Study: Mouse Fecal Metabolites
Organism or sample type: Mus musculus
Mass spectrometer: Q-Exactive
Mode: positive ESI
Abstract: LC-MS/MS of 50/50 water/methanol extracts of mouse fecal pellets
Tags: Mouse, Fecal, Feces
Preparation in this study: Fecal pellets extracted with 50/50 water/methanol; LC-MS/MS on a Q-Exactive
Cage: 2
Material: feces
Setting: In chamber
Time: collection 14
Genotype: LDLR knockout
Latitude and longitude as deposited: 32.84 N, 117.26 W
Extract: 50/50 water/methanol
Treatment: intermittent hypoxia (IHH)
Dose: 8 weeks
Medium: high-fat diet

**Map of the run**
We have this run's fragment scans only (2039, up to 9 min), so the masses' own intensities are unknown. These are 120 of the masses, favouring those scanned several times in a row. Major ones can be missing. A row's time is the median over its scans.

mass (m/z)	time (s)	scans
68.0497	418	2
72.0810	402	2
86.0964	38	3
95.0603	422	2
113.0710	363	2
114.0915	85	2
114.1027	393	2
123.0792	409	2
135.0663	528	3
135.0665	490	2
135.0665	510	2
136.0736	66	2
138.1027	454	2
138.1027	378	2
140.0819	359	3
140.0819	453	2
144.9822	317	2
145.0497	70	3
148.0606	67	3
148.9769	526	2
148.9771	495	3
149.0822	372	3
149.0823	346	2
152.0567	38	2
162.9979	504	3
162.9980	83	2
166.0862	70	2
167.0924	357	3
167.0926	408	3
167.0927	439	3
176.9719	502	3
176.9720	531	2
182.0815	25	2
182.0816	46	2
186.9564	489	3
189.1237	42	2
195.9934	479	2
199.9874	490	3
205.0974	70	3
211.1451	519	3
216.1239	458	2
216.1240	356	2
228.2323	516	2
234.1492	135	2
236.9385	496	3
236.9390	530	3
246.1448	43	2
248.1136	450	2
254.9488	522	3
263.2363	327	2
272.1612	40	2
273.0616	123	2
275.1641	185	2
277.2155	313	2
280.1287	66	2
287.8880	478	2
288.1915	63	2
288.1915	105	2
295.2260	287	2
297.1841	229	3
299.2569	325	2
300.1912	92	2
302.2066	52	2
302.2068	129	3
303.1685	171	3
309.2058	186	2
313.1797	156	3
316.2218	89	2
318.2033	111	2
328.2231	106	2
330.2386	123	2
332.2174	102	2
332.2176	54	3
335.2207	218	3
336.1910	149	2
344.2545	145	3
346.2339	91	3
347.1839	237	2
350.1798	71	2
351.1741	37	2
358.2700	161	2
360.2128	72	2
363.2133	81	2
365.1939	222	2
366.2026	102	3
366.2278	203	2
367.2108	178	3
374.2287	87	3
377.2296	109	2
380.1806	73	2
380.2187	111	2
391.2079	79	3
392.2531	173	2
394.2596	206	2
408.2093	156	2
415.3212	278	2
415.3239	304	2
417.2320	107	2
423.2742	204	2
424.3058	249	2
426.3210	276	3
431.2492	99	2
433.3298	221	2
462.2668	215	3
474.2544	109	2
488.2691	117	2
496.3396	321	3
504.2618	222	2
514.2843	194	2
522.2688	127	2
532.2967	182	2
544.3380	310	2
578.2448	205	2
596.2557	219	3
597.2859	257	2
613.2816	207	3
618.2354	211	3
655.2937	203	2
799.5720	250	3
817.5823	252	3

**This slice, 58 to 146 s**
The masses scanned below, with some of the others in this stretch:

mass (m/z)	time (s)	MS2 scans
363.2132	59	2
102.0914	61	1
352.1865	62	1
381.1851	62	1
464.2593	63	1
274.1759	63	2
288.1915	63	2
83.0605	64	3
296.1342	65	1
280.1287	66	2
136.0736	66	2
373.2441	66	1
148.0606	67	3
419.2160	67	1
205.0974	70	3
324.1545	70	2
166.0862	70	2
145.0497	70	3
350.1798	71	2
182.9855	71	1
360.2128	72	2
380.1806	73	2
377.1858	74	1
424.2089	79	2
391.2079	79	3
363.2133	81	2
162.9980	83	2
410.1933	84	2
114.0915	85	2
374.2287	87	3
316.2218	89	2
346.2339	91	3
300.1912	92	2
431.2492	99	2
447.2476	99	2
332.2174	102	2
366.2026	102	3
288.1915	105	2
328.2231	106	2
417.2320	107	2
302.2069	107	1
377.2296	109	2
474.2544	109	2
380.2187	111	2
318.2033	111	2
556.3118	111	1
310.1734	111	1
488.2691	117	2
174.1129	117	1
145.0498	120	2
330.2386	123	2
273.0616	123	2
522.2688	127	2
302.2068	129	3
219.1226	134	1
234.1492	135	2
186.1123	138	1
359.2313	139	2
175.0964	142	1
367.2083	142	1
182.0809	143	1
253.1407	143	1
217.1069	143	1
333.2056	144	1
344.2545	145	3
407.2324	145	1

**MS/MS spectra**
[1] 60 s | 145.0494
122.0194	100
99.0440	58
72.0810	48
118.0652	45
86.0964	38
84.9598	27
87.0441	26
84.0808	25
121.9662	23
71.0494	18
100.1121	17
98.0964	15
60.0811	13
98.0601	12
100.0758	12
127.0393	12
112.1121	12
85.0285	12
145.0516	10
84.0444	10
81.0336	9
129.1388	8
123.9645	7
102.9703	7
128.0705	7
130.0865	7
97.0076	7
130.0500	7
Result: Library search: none. No confident formula. Losses from the precursor: H2O to 127.0393, CH2O2 to 99.0440, C2H4O2 to 85.0285, C2H2O3 to 71.0494. Low-mass fragments fit 87.0441 C4H7O2+, 85.0285 C4H5O2+, 84.0444 C4H6NO+.

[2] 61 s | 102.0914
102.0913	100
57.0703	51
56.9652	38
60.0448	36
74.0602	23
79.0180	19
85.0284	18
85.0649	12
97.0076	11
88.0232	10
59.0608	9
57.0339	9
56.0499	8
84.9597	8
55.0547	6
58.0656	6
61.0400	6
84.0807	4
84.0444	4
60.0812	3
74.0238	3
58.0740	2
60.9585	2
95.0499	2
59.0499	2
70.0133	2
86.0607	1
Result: Composition C5H12NO+; not identified further. (p = 1.00).
Peaks: 102.0913 C5H12NO+ (precursor) | 85.0649 C5H9O+ loss of NH3 | 84.0807 C5H10N+ loss of H2O | 74.0602 C3H8NO+ loss of C2H4 | 60.0812 C3H10N+ loss of C2H2O | 60.0448 C2H6NO+ loss of C3H6 | 58.0656 C3H8N+ loss of C2H4O | 57.0703 C4H9+ loss of CH3NO | 57.0339 C3H5O+ loss of C2H7N | 56.0499 C3H6N+ loss of C2H6O | 55.0547 C4H7+ loss of CH5NO

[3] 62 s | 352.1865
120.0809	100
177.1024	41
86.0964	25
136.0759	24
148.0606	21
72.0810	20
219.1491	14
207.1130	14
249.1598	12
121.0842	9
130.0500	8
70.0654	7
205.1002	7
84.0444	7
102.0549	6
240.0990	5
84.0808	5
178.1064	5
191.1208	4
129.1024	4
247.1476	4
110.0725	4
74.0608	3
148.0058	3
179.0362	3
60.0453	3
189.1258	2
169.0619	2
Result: Likely formula C17H25N3O5 ([M+H]+, ion C17H26N3O5+). (p = 0.98).
Peaks: 249.1598 C14H21N2O2+ loss of C3H5NO3 | 240.0990 C10H14N3O4+ loss of C7H12O | 219.1491 C13H19N2O+ loss of C4H7NO4 | 207.1130 C11H15N2O2+ loss of C6H11NO3 | 205.1002 C16H13+ | 177.1024 C10H13N2O+ loss of C7H13NO4 | 148.0606 C5H10NO4+ | 136.0759 C8H10NO+ | 130.0500 C5H8NO3+ | 129.1024 C6H13N2O+ | 120.0809 C8H10N+ | 102.0549 C4H8NO2+ | 86.0964 C5H12N+ | 84.0808 C5H10N+ | 84.0444 C4H6NO+ | 72.0810 C4H10N+ | 70.0654 C4H8N+

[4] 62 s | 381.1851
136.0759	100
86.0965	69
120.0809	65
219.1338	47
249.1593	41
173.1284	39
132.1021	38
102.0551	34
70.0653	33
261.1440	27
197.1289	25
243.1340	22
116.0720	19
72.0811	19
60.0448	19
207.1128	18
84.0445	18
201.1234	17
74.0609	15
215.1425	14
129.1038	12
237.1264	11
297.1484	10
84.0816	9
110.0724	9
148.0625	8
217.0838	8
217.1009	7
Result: Likely formula C15H28N2O9 ([M+H]+, ion C15H29N2O9+). (p = 0.74). Likely class: Carboxylic acids and derivatives.
Peaks: 261.1440 C11H21N2O5+ loss of C4H8O4 | 249.1593 C14H21N2O2+ | 243.1340 C11H19N2O4+ loss of C4H10O5 | 219.1338 C9H19N2O4+ loss of C6H10O5 | 207.1128 C11H15N2O2+ | 201.1234 C9H17N2O3+ loss of C6H12O6 | 197.1289 C10H17N2O2+ loss of C5H12O7 | 173.1284 C8H17N2O2+ | 136.0759 C8H10NO+ | 132.1021 C6H14NO2+ | 120.0809 C8H10N+ | 102.0551 C4H8NO2+ | 86.0965 C5H12N+ | 84.0816 C5H10N+ | 84.0445 C4H6NO+ | 74.0609 C3H8NO+ | 72.0811 C4H10N+ | 70.0653 C4H8N+ | 60.0448 C2H6NO+

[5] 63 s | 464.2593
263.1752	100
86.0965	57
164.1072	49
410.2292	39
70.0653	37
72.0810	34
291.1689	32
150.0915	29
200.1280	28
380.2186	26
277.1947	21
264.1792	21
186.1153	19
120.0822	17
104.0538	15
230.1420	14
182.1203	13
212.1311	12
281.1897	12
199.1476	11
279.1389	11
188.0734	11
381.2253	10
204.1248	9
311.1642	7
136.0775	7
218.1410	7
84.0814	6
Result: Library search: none. No confident formula. Losses from the precursor: 3 H2O to 410.2292. Low-mass fragments fit 86.0965 C5H12N+, 84.0814 C5H10N+, 72.0810 C4H10N+, 70.0653 C4H8N+.

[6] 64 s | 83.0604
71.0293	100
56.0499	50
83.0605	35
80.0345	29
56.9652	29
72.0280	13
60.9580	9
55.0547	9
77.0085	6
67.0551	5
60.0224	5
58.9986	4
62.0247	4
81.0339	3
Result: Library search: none. No confident formula. Losses from the precursor: HCN to 56.0499. Low-mass fragments fit 56.0499 C3H6N+, 55.0547 C4H7+.

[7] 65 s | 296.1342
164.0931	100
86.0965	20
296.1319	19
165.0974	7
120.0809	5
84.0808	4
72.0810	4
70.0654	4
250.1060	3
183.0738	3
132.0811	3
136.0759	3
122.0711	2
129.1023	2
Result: Tentatively N6,N6-Dimethyladenosine, CN(C)c1ncnc2c1ncn2C1OC(CO)C(O)C1O or a related isomer (C12H17N5O4, [M+H]+). (p = 0.65). Likely class: Purine nucleosides.
Peaks: 296.1319 C12H18N5O4+ (precursor) | 164.0931 C7H10N5+ loss of C5H8O4 | 120.0809 C8H10N+ loss of C4H8N4O4 | 86.0965 C5H12N+

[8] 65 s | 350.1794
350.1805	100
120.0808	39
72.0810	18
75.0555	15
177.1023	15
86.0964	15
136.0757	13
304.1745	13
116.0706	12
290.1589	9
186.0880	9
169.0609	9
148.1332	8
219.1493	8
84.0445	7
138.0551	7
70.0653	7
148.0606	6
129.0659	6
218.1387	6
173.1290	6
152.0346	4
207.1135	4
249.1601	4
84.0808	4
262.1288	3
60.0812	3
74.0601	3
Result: Best ion formula, uncertain: C15H28NO8+. (p = 0.64).
Peaks: 350.1805 C15H28NO8+ (precursor) | 304.1745 C14H26NO6+ loss of CH2O2 | 290.1589 C13H24NO6+ loss of C2H4O2 | 262.1288 C11H20NO6+ loss of C4H8O2 | 218.1387 C10H20NO4+ loss of C5H8O4 | 152.0346 C7H6NO3+ | 148.1332 C7H18NO2+ | 148.0606 C5H10NO4+ | 138.0551 C7H8NO2+ | 136.0757 C8H10NO+ | 120.0808 C8H10N+ | 116.0706 C5H10NO2+ | 86.0964 C5H12N+ | 84.0808 C5H10N+ | 84.0445 C4H6NO+ | 74.0601 C3H8NO+ | 72.0810 C4H10N+ | 70.0653 C4H8N+ | 60.0812 C3H10N+

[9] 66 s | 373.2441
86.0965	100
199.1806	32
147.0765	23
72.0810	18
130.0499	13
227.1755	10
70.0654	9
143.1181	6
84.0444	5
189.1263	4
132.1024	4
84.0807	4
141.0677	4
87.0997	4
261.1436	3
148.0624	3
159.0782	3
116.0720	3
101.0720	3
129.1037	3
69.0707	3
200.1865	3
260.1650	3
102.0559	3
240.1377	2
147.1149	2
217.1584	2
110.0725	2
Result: Tentatively Ile-Ile-Gln, CCC(C)C(N)C(=O)NC(C(=O)NC(CCC(N)=O)C(=O)O)C(C)CC or a related isomer (C17H32N4O5, [M+H]+). (p = 0.52). Likely class: Polypeptides.
Candidates for C17H32N4O5 [M+H]+, with the chance of each: Ile-Ile-Gln, CCC(C)C(N)C(=O)NC(C(=O)NC(CCC(N)=O)C(=O)O)C(C)CC: 0.12 | Ile-Leu-Gln, CCC(C)C(N)C(=O)NC(CC(C)C)C(=O)NC(CCC(N)=O)C(=O)O: 0.04 | Leu-Leu-Gln, CC(C)CC(N)C(=O)NC(CC(C)C)C(=O)NC(CCC(N)=O)C(=O)O: 0.03 | not listed: 0.81
Peaks: 227.1755 C12H23N2O2+ loss of C5H10N2O3 | 199.1806 C11H23N2O+ loss of C6H10N2O4 | 147.0765 C5H11N2O3+ | 143.1181 C7H15N2O+ | 130.0499 C5H8NO3+ | 86.0965 C5H12N+ | 84.0444 C4H6NO+ | 72.0810 C4H10N+ | 70.0654 C4H8N+

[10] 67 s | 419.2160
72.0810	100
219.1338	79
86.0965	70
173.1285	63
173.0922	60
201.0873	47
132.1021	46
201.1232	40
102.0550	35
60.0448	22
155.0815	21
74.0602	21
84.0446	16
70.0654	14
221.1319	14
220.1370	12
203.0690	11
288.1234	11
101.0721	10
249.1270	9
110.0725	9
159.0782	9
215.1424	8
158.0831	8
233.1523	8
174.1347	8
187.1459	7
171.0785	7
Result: Likely formula C17H30N4O8 ([M+H]+, ion C17H31N4O8+). A better scan would help confirm this. (p = 0.72).
Peaks: 288.1234 C16H18NO4+ | 219.1338 C9H19N2O4+ | 215.1424 C15H19O+ | 201.1232 C9H17N2O3+ | 201.0873 C8H13N2O4+ | 173.1285 C8H17N2O2+ | 173.0922 C7H13N2O3+ | 155.0815 C7H11N2O2+ | 132.1021 C6H14NO2+ | 102.0550 C4H8NO2+ | 101.0721 C4H9N2O+ | 86.0965 C5H12N+ | 84.0446 C4H6NO+ | 74.0602 C3H8NO+ | 72.0810 C4H10N+ | 70.0654 C4H8N+ | 60.0448 C2H6NO+

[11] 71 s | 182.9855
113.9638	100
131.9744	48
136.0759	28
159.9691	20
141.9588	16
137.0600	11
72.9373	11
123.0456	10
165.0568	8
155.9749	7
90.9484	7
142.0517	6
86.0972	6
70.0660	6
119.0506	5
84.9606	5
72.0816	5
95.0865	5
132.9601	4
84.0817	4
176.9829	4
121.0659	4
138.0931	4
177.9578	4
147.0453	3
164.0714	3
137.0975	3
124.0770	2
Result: Likely iron adduct ion: FeC5H7N2O2+. (p = 0.95)

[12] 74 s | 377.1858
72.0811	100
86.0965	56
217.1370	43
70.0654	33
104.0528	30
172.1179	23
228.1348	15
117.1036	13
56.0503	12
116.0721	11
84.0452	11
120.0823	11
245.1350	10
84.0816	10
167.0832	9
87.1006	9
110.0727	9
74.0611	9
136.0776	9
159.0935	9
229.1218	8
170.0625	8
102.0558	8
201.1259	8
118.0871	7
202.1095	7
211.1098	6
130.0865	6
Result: Likely formula C15H28N4O5S ([M+H]+, ion C15H29N4O5S+). (p = 0.97).
Peaks: 228.1348 C10H18N3O3+ loss of C5H11NO2S | 217.1370 C10H21N2OS+ loss of C5H8N2O4 | 211.1098 C7H19N2O3S+ loss of C8H10N2O2 | 170.0625 C8H12NOS+ | 130.0865 C6H12NO2+ | 118.0871 C5H12NO2+ | 117.1036 C5H13N2O+ | 104.0528 C4H10NS+ | 102.0558 C4H8NO2+ | 86.0965 C5H12N+ | 84.0816 C5H10N+ | 84.0452 C4H6NO+ | 74.0611 C3H8NO+ | 72.0811 C4H10N+ | 70.0654 C4H8N+ | 56.0503 C3H6N+

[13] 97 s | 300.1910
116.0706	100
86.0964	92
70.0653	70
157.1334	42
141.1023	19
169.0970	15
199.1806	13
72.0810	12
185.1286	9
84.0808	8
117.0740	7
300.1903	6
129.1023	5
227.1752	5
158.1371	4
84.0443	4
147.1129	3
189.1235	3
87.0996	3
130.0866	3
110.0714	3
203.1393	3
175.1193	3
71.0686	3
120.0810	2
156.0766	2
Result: Level 3: related to the [M+H]+ ion of Leucylproline, CC(C)CC(N)C(=O)N1CCCC1C(=O)O, with +C3H5NO (+71.0371 Da). So [M+H]+ of C14H25N3O4. The formula is firmer than the structure.
Peaks: 300.1903 C14H26N3O4+ (precursor) | 203.1393 C9H19N2O3+ loss of C5H7NO | 157.1334 C8H17N2O+ loss of C6H9NO3 | 147.1129 C6H15N2O2+ loss of C8H11NO2 | 141.1023 C7H13N2O+ loss of C7H13NO3 | 130.0866 C6H12NO2+ loss of C8H14N2O2 | 129.1023 C6H13N2O+ loss of C8H13NO3 | 120.0810 C8H10N+ loss of C6H16N2O4 | 116.0706 C5H10NO2+ loss of C9H16N2O2 | 110.0714 C5H8N3+ loss of C9H18O4 | 86.0964 C5H12N+ | 84.0808 C5H10N+ | 84.0443 C4H6NO+ | 72.0810 C4H10N+ | 70.0653 C4H8N+

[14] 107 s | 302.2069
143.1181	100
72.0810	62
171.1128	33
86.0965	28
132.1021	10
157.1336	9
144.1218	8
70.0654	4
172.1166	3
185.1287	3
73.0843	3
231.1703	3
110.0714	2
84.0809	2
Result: Level 3: related to the [M+H]+ ion of H-Leu-Ile-OH, CCC(C)C(NC(=O)C(N)CC(C)C)C(=O)O, with +C2H3NO (+57.0215 Da). Ion C14H28N3O4+, neutral C14H27N3O4. Treat the relationship as a lead only.
Peaks: 143.1181 C7H15N2O+ loss of C7H13NO3 | 132.1021 C6H14NO2+ loss of C8H14N2O2 | 86.0965 C5H12N+ | 84.0809 C5H10N+ | 72.0810 C4H10N+ | 70.0654 C4H8N+

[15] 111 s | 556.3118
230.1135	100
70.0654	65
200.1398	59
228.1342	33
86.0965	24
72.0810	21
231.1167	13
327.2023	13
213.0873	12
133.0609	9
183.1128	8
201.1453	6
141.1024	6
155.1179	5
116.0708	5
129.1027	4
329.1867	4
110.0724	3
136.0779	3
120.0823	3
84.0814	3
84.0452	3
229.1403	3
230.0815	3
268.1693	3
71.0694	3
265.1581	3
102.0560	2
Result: Likely formula C24H41N7O8 ([M+H]+, ion C24H42N7O8+). (p = 0.96).
Candidates for C24H41N7O8 [M+H]+, with the chance of each: CCC(C)C(NC(=O)C(N)CC(N)=O)C(=O)NC(C(=O)N1CCCC1C(=O)NC(CC(N)=O)C(=O)O)C(C)C (in silico): 0.12 | CC(C)CC(NC(=O)C(N)CC(N)=O)C(=O)NC(C(=O)N1CCCC1C(=O)NC(CC(N)=O)C(=O)O)C(C)C (in silico): 0.03 | not listed: 0.85
Peaks: 228.1342 C10H18N3O3+ | 200.1398 C9H18N3O2+ | 183.1128 C9H15N2O2+ | 155.1179 C8H15N2O+ | 141.1024 C7H13N2O+ | 133.0609 C4H9N2O3+ | 129.1027 C6H13N2O+ | 116.0708 C5H10NO2+ | 86.0965 C5H12N+ | 72.0810 C4H10N+ | 70.0654 C4H8N+

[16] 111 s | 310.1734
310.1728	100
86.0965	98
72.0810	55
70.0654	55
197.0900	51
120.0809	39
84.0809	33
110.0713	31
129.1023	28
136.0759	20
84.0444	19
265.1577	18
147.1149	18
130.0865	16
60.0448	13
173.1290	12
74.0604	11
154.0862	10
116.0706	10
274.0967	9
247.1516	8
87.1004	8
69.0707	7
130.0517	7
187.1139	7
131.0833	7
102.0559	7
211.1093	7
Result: Likely formula C13H25N3O4 ([M+Na]+, ion C13H25N3NaO4+). (p = 0.90).
Peaks: 310.1728 C13H25N3NaO4+ (precursor) | 211.1093 C10H15N2O3+ | 197.0900 C7H14N2NaO3+ loss of C6H11NO | 154.0862 C8H12NO2+ loss of C5H13N2NaO2 | 136.0759 C8H10NO+ | 130.0865 C6H12NO2+ loss of C7H13N2NaO2 | 129.1023 C6H13N2O+ loss of C7H12NNaO3 | 120.0809 C8H10N+ | 116.0706 C5H10NO2+ loss of C8H15N2NaO2 | 110.0713 C5H8N3+ | 102.0559 C4H8NO2+ | 86.0965 C5H12N+ | 84.0809 C5H10N+ | 84.0444 C4H6NO+ | 74.0604 C3H8NO+ | 72.0810 C4H10N+ | 70.0654 C4H8N+ | 69.0707 C5H9+ | 60.0448 C2H6NO+

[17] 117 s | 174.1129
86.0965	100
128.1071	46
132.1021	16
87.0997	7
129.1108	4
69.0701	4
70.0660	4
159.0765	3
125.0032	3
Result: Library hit: N-acetyl-l-leucine; C8H15NO3; [M+H]+; CC(=O)NC(CC(C)C)C(=O)O. The spectrum does not separate it from N-Acetyl-D-allo-isoleucine (CCC(C)C(NC(C)=O)C(=O)O). (Carboxylic acids and derivatives).
Peaks: 132.1021 C6H14NO2+ loss of C2H2O | 128.1071 C7H14NO+ loss of CH2O2 | 86.0965 C5H12N+ loss of C3H4O3

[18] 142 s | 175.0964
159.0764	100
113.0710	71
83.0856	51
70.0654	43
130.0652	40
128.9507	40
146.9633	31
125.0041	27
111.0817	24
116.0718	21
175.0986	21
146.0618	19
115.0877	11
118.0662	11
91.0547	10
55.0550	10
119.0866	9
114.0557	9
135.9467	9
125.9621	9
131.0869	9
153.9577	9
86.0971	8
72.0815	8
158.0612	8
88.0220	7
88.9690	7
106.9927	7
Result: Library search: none. No confident formula. Low-mass fragments fit 130.0652 C9H8N+, 116.0718 C5H10NO2+, 115.0877 C5H11N2O+, 114.0557 C5H8NO2+, 113.0710 C5H9N2O+, 111.0817 C7H11O+, 83.0856 C6H11+, 72.0815 C4H10N+, 70.0654 C4H8N+, 55.0550 C4H7+.

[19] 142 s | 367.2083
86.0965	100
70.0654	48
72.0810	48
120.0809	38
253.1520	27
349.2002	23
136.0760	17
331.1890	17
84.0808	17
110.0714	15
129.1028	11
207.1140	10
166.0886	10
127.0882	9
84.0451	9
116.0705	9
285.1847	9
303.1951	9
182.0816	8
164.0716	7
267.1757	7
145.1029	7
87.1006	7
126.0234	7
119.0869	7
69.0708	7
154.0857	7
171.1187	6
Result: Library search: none. No confident formula. Losses from the precursor: 2 H2O to 331.1890. Low-mass fragments fit 120.0809 C8H10N+, 119.0869 C9H11+, 116.0705 C5H10NO2+, 86.0965 C5H12N+, 84.0808 C5H10N+, 84.0451 C4H6NO+, 72.0810 C4H10N+, 70.0654 C4H8N+, 69.0708 C5H9+.

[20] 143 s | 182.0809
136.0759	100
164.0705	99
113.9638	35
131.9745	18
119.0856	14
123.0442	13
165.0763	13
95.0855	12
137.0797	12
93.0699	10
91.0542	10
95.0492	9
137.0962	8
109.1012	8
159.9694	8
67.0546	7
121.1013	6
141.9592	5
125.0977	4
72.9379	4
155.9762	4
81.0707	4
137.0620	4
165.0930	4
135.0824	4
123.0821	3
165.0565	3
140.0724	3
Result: Likely formula C9H11NO3 ([M+H]+, ion C9H12NO3+). (p = 0.89).
Peaks: 164.0705 C9H10NO2+ loss of H2O | 136.0759 C8H10NO+ loss of CH2O2 | 123.0442 C7H7O2+ loss of C2H5NO | 95.0855 C7H11+ loss of C2HNO3 | 95.0492 C6H7O+ loss of C3H5NO2 | 93.0699 C7H9+ loss of C2H3NO3 | 91.0542 C7H7+ loss of C2H5NO3 | 67.0546 C5H7+ loss of C4H5NO3

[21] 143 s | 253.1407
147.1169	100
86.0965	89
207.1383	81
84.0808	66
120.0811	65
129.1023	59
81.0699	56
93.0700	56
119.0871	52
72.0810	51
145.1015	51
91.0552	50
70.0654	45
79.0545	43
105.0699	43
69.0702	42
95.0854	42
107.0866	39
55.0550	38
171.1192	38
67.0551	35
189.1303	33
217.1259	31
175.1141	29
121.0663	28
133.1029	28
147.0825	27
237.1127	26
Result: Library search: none. No confident formula. Low-mass fragments fit 120.0811 C8H10N+, 95.0854 C7H11+, 86.0965 C5H12N+, 84.0808 C5H10N+, 81.0699 C6H9+, 72.0810 C4H10N+, 70.0654 C4H8N+, 69.0702 C5H9+, 67.0551 C5H7+, 55.0550 C4H7+.

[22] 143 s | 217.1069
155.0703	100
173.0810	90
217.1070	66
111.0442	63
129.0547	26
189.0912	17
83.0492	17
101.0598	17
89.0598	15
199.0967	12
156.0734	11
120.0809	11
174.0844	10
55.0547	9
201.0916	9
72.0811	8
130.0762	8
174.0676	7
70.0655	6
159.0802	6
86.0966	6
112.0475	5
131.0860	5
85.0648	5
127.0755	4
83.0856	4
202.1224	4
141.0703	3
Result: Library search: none. Ranked ion formulas (unconfirmed): C10H17O5+, score 0.81. If right, neutral C10H16O5, [M+H]+. Assuming C10H17O5+: peaks explained: 199.0967 C10H15O4+, 173.0810 C8H13O4+, 155.0703 C8H11O3+, 129.0547 C6H9O3+, 111.0442 C6H7O2+, 101.0598 C5H9O2+, 89.0598 C4H9O2+, 85.0648 C5H9O+, 83.0492 C5H7O+, 55.0547 C4H7+. Losses from the precursor: H2O to 199.0967.

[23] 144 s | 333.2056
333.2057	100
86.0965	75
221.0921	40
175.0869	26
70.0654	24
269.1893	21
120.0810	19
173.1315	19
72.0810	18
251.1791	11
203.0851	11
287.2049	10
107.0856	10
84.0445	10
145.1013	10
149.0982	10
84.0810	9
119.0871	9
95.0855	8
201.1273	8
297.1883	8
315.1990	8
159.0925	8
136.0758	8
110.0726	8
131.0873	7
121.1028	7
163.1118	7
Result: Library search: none. No confident formula. Losses from the precursor: CH2O2 + H2O to 269.1893. Low-mass fragments fit 145.1013 C11H13+, 120.0810 C8H10N+, 107.0856 C8H11+, 95.0855 C7H11+, 86.0965 C5H12N+, 84.0810 C5H10N+, 84.0445 C4H6NO+, 72.0810 C4H10N+, 70.0654 C4H8N+.

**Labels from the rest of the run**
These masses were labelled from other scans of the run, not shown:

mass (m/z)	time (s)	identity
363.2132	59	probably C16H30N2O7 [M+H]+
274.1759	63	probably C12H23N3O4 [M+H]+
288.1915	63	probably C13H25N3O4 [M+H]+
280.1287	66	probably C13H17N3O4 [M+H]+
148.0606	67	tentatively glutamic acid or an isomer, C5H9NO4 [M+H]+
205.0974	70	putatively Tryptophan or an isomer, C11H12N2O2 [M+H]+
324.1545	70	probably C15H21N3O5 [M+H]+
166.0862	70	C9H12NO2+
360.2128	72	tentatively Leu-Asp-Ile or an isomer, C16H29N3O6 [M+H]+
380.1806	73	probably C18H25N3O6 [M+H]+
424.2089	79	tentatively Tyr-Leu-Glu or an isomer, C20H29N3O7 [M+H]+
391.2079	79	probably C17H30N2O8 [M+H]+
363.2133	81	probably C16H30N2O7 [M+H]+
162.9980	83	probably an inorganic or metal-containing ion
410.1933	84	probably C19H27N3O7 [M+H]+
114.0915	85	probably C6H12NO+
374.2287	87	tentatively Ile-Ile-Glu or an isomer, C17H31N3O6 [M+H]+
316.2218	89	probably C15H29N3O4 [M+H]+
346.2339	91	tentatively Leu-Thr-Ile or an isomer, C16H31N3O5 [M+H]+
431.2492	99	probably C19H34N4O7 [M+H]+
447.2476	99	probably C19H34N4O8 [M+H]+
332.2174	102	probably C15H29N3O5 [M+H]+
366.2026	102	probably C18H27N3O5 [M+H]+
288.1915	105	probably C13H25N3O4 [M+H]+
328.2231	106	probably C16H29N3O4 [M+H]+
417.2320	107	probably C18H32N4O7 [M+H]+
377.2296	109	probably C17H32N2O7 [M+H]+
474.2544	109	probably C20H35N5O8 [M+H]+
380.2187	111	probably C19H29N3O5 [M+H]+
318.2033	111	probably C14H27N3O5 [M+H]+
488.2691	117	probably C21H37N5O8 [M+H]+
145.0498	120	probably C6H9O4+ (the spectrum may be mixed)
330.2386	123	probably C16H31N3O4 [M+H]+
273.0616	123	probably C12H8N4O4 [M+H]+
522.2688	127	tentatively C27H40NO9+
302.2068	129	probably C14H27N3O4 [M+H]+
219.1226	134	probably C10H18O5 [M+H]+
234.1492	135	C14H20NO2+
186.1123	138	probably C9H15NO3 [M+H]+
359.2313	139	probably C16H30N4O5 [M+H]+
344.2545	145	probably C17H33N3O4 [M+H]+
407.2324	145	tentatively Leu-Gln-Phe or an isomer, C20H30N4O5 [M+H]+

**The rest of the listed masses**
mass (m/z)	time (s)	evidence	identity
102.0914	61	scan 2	C5H12NO+
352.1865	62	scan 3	probably C17H25N3O5 [M+H]+
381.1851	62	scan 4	probably C15H28N2O9 [M+H]+
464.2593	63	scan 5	unlabelled
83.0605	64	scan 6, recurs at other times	unlabelled (perhaps background, or a peak's tail)
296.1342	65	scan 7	tentatively N6,N6-Dimethyladenosine or an isomer, C12H17N5O4 [M+H]+
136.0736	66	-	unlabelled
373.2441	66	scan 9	tentatively Ile-Ile-Gln or an isomer, C17H32N4O5 [M+H]+
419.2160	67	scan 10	probably C17H30N4O8 [M+H]+
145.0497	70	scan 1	unlabelled
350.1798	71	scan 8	tentatively C15H28NO8+
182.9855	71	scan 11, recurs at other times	probably an iron adduct ion (perhaps background, or a peak's tail)
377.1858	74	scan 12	probably C15H28N4O5S [M+H]+
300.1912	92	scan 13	probably C14H25N3O4 [M+H]+
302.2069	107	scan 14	probably C14H27N3O4 [M+H]+
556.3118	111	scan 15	probably C24H41N7O8 [M+H]+
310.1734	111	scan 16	probably C13H25N3O4 [M+Na]+
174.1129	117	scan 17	putatively N-acetyl-l-leucine or an isomer, C8H15NO3 [M+H]+
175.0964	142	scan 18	unlabelled
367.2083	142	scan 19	unlabelled
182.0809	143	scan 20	probably C9H11NO3 [M+H]+
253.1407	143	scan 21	unlabelled
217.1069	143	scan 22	unlabelled
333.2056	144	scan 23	unlabelled